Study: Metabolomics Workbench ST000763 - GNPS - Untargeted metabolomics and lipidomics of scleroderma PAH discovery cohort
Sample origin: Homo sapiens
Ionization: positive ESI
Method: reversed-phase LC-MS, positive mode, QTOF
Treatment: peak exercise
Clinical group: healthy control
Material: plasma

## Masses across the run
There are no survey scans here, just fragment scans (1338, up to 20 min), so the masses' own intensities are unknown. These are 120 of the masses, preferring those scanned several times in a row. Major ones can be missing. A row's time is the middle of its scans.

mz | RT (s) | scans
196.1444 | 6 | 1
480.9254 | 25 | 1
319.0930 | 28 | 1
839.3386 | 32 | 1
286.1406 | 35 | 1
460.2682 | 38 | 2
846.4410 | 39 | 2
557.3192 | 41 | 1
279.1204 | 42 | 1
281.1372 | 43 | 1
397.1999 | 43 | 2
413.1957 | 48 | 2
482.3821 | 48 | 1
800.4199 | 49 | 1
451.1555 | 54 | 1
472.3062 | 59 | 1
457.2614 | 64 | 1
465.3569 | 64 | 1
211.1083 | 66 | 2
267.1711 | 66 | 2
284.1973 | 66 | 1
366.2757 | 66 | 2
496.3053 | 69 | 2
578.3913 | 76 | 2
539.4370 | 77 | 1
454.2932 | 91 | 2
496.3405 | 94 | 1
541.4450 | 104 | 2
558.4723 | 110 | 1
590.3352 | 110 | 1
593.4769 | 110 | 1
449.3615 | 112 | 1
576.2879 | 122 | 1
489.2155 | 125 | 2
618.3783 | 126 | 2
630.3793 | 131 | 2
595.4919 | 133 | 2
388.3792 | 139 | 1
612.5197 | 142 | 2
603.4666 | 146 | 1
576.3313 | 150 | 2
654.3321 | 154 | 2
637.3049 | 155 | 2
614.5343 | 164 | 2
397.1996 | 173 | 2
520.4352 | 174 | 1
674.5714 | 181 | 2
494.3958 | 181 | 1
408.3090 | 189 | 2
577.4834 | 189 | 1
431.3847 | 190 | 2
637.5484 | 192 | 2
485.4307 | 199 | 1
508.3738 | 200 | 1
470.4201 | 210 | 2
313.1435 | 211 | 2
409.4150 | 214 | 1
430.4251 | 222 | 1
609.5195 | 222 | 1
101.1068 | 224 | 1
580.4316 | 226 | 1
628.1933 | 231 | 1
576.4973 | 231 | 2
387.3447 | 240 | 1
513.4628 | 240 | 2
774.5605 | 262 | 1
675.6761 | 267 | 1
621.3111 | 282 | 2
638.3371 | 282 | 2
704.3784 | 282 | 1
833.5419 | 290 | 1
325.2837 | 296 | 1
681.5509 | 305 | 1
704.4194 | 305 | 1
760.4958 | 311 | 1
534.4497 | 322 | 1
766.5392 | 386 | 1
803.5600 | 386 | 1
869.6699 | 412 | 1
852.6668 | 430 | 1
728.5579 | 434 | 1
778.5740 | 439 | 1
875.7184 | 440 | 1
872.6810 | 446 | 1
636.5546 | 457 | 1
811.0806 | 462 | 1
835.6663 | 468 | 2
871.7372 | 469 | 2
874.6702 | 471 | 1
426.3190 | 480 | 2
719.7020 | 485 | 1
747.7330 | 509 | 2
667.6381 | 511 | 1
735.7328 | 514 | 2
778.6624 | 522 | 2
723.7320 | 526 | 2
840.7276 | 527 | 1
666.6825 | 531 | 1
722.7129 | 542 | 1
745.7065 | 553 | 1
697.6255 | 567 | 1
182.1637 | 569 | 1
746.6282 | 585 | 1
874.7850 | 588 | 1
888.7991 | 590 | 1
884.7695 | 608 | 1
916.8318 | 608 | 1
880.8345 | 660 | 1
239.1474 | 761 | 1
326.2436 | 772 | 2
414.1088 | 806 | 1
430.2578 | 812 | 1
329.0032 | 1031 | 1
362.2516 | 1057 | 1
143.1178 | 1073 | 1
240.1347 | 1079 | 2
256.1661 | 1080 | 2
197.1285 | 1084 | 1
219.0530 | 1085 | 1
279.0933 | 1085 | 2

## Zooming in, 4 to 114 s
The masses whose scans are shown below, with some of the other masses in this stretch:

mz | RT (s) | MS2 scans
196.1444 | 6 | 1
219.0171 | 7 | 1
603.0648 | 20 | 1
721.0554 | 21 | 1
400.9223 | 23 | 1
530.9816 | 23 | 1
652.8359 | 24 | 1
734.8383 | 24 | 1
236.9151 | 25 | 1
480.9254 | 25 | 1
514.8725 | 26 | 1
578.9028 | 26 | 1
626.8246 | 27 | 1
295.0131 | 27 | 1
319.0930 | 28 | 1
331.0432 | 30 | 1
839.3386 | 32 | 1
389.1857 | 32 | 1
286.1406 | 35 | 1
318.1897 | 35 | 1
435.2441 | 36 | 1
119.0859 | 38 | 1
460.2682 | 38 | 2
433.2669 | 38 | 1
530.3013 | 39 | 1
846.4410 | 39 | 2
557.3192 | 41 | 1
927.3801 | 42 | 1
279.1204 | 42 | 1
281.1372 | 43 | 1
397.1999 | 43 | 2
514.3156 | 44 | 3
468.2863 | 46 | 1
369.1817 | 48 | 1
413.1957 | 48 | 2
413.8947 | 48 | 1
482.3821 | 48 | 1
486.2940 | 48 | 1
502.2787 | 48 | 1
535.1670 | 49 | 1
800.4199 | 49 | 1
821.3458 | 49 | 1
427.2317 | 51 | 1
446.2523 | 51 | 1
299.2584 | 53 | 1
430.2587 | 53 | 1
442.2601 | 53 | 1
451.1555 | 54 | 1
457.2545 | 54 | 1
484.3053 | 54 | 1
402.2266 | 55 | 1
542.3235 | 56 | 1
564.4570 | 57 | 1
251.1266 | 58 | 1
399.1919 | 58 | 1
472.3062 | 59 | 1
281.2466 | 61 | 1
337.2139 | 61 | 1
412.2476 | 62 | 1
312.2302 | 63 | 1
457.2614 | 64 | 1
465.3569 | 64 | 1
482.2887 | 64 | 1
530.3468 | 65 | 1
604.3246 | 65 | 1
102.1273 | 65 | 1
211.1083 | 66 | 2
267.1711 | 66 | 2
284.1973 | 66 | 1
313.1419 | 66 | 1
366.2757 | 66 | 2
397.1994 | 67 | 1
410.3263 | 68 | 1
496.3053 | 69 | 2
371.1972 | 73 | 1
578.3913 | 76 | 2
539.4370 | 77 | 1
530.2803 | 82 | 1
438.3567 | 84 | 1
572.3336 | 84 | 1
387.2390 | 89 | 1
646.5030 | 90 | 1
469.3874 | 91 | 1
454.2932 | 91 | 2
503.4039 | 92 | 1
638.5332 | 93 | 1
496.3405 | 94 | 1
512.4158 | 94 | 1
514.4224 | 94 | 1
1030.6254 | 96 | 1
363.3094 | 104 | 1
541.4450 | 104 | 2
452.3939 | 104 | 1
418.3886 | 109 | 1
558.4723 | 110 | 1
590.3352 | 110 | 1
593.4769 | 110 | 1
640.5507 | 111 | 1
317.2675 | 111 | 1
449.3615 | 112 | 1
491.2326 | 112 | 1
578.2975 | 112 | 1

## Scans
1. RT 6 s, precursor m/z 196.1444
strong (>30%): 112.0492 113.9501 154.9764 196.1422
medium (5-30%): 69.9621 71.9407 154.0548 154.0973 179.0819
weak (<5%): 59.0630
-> Mass differences fit C3H6 to 154.0973. Fragments with one fitting formula: 154.0973 C7H12N3O+. No formula scored well. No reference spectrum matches.

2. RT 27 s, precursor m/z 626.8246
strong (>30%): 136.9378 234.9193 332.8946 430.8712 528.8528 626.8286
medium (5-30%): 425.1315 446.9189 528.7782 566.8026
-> Likely inorganic or metal-containing ion. (p = 0.80)

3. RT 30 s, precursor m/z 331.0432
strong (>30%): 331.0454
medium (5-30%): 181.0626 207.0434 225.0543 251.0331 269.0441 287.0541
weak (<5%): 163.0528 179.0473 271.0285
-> Mass differences fit CO2 to 287.0541. Tentative formulas, best first: C10H20O6PS2+ 0.17. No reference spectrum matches.

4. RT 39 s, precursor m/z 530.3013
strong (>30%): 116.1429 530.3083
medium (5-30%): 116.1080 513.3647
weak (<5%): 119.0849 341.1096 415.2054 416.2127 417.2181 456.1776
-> Fragments with one fitting formula: 119.0849 C9H11+, 116.1429 C7H18N+, 116.1080 C6H14NO+. Tentative formulas, best first: C32H40N3O4+ 0.11. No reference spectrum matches.

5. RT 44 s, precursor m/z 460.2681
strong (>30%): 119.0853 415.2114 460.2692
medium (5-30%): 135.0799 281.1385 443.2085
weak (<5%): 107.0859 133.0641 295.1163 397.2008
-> Tentative composition C26H38NO6+. (p = 0.59).
Annotated peaks:
- 119.0853: C9H11+
- 135.0799: C9H11O+
- 281.1385: C15H21O5+
- 415.2114: C24H31O6+ (loss of C2H7N)
- 460.2692: C26H38NO6+ (precursor)

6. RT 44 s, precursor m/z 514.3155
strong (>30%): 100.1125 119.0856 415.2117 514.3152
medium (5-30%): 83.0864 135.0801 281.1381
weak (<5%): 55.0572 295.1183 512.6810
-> Fragments with one fitting formula: 119.0856 C9H11+, 100.1125 C6H14N+, 83.0864 C6H11+. Tentative formulas, best first: C30H44NO6+ 0.50. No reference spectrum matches.

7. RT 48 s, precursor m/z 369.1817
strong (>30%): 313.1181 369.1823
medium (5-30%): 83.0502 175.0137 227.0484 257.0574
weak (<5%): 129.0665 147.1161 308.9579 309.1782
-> Tentative composition C21H25N2O4+. (p = 0.73).
Annotated peaks:
- 83.0502: C5H7O+
- 257.0574: C13H9N2O4+
- 313.1181: C17H17N2O4+ (loss of C4H8)
- 369.1823: C21H25N2O4+ (precursor)

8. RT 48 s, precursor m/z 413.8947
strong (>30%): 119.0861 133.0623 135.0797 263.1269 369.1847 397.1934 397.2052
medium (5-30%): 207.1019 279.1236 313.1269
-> Likely inorganic or metal-containing ion. A better scan would help confirm this. (p = 0.69)

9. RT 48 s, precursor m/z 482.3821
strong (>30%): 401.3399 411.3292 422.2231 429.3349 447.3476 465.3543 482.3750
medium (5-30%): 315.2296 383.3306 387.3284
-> Mass differences fit NH3 to 465.3543, H2O + NH3 to 447.3476. No formula scored well. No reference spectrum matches.

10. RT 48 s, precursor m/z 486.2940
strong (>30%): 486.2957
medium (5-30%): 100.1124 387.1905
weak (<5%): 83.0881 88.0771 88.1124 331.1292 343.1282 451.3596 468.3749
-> Fragments with one fitting formula: 100.1124 C6H14N+, 88.1124 C5H14N+. No formula scored well. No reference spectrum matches.

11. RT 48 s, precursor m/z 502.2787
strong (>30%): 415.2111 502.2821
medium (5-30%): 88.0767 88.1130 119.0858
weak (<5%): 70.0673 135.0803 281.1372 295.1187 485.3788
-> Fragments with one fitting formula: 119.0858 C9H11+, 88.1130 C5H14N+, 88.0767 C4H10NO+. Tentative formulas, best first: C28H40NO7+ 0.43. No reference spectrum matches.

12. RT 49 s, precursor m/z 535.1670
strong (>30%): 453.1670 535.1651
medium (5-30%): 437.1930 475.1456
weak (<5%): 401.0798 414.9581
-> Mass differences fit C2H4O2 to 475.1456, H3PO4 to 437.1930. No formula scored well. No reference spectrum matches.

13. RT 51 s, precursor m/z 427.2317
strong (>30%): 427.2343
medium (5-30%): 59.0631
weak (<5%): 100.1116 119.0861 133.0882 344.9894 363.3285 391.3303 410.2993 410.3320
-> Fragments with one fitting formula: 119.0861 C9H11+, 100.1116 C6H14N+. No formula scored well. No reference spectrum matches.

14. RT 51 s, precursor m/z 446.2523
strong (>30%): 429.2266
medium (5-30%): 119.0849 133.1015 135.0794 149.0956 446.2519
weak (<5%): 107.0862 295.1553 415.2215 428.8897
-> Mass differences fit NH3 to 429.2266. Fragments with one fitting formula: 133.1015 C10H13+, 119.0849 C9H11+. No formula scored well. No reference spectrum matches.

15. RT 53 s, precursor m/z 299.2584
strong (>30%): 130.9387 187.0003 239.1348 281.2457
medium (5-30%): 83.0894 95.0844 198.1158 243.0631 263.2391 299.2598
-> Composition C18H35O3+; not identified further. A better scan would help confirm this.

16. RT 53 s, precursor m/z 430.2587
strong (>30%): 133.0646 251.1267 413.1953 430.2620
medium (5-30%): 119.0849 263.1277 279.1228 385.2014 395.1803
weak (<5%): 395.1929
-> Mass differences fit C2H7N to 385.2014. Fragments with one fitting formula: 119.0849 C9H11+. No formula scored well. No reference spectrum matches.

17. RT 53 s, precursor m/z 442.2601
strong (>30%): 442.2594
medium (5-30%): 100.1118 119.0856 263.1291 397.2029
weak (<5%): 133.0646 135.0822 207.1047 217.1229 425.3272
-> Tentative composition C26H36NO5+. (p = 0.56).
Annotated peaks:
- 100.1118: C6H14N+
- 119.0856: C9H11+
- 133.0646: C9H9O+
- 217.1229: C14H17O2+
- 263.1291: C15H19O4+
- 397.2029: C24H29O5+ (loss of C2H7N)
- 442.2594: C26H36NO5+ (precursor)

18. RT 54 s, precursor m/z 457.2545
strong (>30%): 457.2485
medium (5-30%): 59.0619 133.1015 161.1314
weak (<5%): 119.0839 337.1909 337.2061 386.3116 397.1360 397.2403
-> Fragments with one fitting formula: 133.1015 C10H13+. No formula scored well. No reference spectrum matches.

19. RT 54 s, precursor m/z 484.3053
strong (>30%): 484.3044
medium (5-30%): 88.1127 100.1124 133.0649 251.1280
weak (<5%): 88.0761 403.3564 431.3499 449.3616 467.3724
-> Fragments with one fitting formula: 100.1124 C6H14N+, 88.1127 C5H14N+, 88.0761 C4H10NO+. Tentative formulas, best first: C29H42NO5+ 0.42. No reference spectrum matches.

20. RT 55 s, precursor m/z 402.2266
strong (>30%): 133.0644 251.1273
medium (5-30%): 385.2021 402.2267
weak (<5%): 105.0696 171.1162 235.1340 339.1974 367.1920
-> Tentative composition C23H32NO5+. (p = 0.67).
Annotated peaks:
- 133.0644: C9H9O+
- 235.1340: C14H19O3+
- 251.1273: C14H19O4+
- 385.2021: C23H29O5+ (loss of NH3)
- 402.2267: C23H32NO5+ (precursor)

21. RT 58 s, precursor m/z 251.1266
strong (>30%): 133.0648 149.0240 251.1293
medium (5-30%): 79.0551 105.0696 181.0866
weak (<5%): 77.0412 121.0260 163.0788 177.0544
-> Likely formula C14H18O4 ([M+H]+, ion C14H19O4+). (p = 0.80).
Annotated peaks:
- 79.0551: C6H7+
- 105.0696: C8H9+
- 133.0648: C9H9O+
- 149.0240: C8H5O3+
- 177.0544: C10H9O3+ (loss of C4H10O)
- 181.0866: C10H13O3+ (loss of C4H6O)
- 251.1293: C14H19O4+ (precursor)

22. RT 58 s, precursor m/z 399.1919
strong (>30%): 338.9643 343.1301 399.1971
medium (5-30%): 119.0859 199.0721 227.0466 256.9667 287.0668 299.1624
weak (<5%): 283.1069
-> Mass differences fit C4H8 to 343.1301. Fragments with one fitting formula: 119.0859 C9H11+. No formula scored well. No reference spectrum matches.

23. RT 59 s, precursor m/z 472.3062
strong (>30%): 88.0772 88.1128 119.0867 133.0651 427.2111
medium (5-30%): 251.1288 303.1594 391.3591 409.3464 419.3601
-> Fragments with one fitting formula: 119.0867 C9H11+, 88.1128 C5H14N+. No formula scored well. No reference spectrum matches.

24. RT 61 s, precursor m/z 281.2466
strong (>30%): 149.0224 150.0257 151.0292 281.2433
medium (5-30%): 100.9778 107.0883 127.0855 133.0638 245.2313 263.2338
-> No formula scored well. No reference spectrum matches.

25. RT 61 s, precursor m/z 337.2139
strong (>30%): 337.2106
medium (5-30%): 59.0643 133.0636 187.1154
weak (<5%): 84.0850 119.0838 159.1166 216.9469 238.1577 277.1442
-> Fragments with one fitting formula: 159.1166 C12H15+. No formula scored well. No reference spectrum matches.

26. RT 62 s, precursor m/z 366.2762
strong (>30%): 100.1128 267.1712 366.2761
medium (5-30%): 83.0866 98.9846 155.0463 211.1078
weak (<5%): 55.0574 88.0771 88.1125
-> Tentative composition C18H41NO4P+. (p = 0.69). Class: Organic phosphoric acids and derivatives.
Annotated peaks:
- 83.0866: C6H11+
- 88.1125: C5H14N+
- 98.9846: H4O4P+
- 100.1128: C6H14N+
- 155.0463: C4H12O4P+
- 267.1712: C12H28O4P+ (loss of C6H13N)
- 366.2761: C18H41NO4P+ (precursor)

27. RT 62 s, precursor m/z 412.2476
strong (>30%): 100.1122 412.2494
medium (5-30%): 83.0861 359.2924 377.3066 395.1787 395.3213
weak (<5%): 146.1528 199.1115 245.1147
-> Fragments with one fitting formula: 100.1122 C6H14N+, 83.0861 C6H11+. No formula scored well. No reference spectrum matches.

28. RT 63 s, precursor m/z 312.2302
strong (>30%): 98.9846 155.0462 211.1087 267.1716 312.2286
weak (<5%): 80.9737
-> Likely formula C14H31O4P ([M+NH4]+, ion C14H35NO4P+). (p = 0.71). Class: Organic phosphoric acids and derivatives.
Annotated peaks:
- 98.9846: H4O4P+
- 155.0462: C4H12O4P+
- 211.1087: C8H20O4P+
- 267.1716: C12H28O4P+ (loss of C2H7N)
- 312.2286: C14H35NO4P+ (precursor)
Chance of each structure for C14H31O4P [M+NH4]+:
- dibutyl hexyl phosphate, CCCCCCOP(=O)(OCCCC)OCCCC 11%
- butyl ethyl octyl phosphate, CCCCCCCCOP(=O)(OCC)OCCCC 4%
- something else 85%

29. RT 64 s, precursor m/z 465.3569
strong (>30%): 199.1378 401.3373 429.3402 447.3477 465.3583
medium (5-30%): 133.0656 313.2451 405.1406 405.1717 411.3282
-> Likely formula C28H48O5 ([M+H]+, ion C28H49O5+).

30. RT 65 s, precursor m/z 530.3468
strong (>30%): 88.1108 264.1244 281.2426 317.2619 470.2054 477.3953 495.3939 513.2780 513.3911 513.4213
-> No formula scored well. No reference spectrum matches.

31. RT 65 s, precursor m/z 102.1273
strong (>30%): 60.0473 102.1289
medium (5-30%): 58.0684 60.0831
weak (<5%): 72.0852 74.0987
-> Tentative composition C6H16N+.

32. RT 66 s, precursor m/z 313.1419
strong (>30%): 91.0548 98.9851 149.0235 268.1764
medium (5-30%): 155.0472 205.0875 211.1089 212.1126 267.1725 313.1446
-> Composition C19H21O4+; not identified further. A better scan would help confirm this. Some main peaks are unassigned, so the spectrum may be mixed.

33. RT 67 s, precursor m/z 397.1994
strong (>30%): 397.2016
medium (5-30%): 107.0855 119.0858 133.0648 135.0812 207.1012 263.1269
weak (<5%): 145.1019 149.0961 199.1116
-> Tentative composition C24H29O5+. (p = 0.58).
Annotated peaks:
- 107.0855: C8H11+
- 119.0858: C9H11+
- 133.0648: C9H9O+
- 135.0812: C9H11O+
- 145.1019: C11H13+
- 149.0961: C10H13O+
- 199.1116: C14H15O+
- 207.1012: C12H15O3+
- 263.1269: C15H19O4+
- 397.2016: C24H29O5+ (precursor)
Chance of each structure for C24H30O6 [M+H-H2O]+:
- Dimethyldibenzylidene sorbitol, Cc1ccc(C2OC3COC(c4ccc(C)c(C)c4)OC3C(C(O)CO)O2)cc1C 10%
- Cc1cc(C)cc(C2OC3COC(c4cc(C)cc(C)c4)OC3C(C(O)CO)O2)c1 3%
- something else 87%

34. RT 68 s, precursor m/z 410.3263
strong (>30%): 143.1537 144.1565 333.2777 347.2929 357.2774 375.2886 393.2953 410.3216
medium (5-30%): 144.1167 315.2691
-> Mass differences fit H2O + NH3 to 375.2886. Fragments with one fitting formula: 143.1537 C8H19N2+. No formula scored well. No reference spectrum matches.

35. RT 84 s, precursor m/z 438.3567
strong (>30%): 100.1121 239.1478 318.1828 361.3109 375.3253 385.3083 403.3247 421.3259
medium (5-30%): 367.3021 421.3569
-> Tentative composition C26H48NO4+.

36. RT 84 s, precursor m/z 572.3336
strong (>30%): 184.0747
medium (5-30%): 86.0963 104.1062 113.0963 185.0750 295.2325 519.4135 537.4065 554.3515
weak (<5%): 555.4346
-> Fragments with one fitting formula: 104.1062 C5H14NO+, 86.0963 C5H12N+. Often a marker: 104.1062 (choline); isomers are possible. No formula scored well. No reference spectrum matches.

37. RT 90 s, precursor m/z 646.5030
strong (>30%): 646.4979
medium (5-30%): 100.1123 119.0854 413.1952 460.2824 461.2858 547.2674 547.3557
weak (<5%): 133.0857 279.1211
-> Fragments with one fitting formula: 119.0854 C9H11+, 100.1123 C6H14N+. No formula scored well. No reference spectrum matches.

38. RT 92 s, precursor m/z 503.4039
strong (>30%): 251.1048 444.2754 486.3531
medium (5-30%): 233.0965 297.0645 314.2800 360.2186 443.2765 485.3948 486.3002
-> Mass differences fit H2O to 485.3948. No formula scored well. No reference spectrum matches.

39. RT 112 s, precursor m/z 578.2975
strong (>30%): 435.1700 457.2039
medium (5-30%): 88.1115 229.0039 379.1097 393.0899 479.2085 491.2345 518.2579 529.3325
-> Fragments with one fitting formula: 88.1115 C5H14N+. No formula scored well. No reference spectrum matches.

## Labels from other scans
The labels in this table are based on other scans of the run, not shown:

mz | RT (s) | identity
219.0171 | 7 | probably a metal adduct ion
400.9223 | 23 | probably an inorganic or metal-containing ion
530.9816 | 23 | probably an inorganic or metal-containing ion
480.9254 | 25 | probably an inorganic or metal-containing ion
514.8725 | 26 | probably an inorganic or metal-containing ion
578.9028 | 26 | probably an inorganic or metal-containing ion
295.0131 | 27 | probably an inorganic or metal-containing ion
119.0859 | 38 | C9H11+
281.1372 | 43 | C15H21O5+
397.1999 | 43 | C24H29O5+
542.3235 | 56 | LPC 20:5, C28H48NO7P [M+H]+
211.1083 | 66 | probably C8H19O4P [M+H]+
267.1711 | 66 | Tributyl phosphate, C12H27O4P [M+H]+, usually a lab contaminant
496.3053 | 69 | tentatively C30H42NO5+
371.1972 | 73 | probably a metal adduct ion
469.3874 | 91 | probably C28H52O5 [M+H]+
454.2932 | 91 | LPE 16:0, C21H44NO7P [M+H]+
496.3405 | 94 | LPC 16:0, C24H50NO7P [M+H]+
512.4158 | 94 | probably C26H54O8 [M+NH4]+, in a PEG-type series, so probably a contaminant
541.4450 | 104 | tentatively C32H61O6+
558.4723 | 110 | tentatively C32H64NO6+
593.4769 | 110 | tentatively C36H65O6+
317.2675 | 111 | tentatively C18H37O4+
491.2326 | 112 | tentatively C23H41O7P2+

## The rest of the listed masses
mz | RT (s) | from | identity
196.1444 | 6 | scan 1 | not assigned
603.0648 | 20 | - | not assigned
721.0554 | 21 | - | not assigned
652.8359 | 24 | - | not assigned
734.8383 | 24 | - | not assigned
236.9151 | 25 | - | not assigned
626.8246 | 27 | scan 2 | probably an inorganic or metal-containing ion
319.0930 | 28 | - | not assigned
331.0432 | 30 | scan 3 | not assigned
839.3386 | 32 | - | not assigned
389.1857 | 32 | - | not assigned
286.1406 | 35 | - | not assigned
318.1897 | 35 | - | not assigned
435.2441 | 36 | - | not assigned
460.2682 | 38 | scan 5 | tentatively C26H38NO6+
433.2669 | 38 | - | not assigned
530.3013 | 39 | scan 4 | not assigned
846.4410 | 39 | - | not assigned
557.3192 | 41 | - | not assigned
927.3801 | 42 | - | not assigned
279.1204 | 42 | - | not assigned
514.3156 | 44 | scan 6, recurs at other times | not assigned (perhaps background, or a peak's tail)
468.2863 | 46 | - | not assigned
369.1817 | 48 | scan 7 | tentatively C21H25N2O4+
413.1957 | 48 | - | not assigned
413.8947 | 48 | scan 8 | probably an inorganic or metal-containing ion
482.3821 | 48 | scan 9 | not assigned
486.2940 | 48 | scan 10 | not assigned
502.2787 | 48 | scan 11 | not assigned
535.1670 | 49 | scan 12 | not assigned
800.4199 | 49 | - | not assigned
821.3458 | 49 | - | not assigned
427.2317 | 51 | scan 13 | not assigned
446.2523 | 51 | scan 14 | not assigned
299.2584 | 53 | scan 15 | probably C18H35O3+
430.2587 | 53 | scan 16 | not assigned
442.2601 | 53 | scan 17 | tentatively C26H36NO5+
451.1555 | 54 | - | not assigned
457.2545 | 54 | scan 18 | not assigned
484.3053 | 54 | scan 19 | not assigned
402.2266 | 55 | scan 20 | tentatively C23H32NO5+
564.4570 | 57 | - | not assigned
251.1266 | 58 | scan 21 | probably C14H18O4 [M+H]+
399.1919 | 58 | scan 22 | not assigned
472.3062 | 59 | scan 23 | not assigned
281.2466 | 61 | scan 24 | not assigned
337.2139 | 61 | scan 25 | not assigned
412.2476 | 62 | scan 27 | not assigned
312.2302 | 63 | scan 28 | probably C14H31O4P [M+NH4]+
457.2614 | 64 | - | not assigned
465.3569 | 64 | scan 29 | probably C28H48O5 [M+H]+
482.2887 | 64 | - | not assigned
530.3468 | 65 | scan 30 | not assigned
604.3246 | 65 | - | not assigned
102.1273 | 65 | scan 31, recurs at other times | tentatively C6H16N+ (perhaps background, or a peak's tail)
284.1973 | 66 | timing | probably [M+NH4]+ of the molecule that gives 267.1711 (Tributyl phosphate), usually a lab contaminant
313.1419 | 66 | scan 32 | probably C19H21O4+ (the spectrum may be mixed)
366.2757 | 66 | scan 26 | tentatively C18H41NO4P+
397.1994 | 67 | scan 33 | tentatively C24H29O5+
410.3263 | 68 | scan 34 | not assigned
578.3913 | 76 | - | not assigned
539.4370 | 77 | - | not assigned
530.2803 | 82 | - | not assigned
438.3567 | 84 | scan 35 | tentatively C26H48NO4+
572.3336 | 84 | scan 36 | not assigned
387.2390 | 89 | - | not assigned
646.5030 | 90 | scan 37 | not assigned
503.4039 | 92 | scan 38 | not assigned
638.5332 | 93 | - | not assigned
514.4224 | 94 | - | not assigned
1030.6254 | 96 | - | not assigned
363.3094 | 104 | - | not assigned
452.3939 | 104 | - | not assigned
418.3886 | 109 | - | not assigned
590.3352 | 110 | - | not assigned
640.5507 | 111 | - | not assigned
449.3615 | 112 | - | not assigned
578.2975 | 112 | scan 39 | not assigned

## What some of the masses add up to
- At 66 s, 2 masses probably come from one molecule, Tributyl phosphate (C12H27O4P), usually a lab contaminant: 267.1711 [M+H]+ and 284.1973 [M+NH4]+.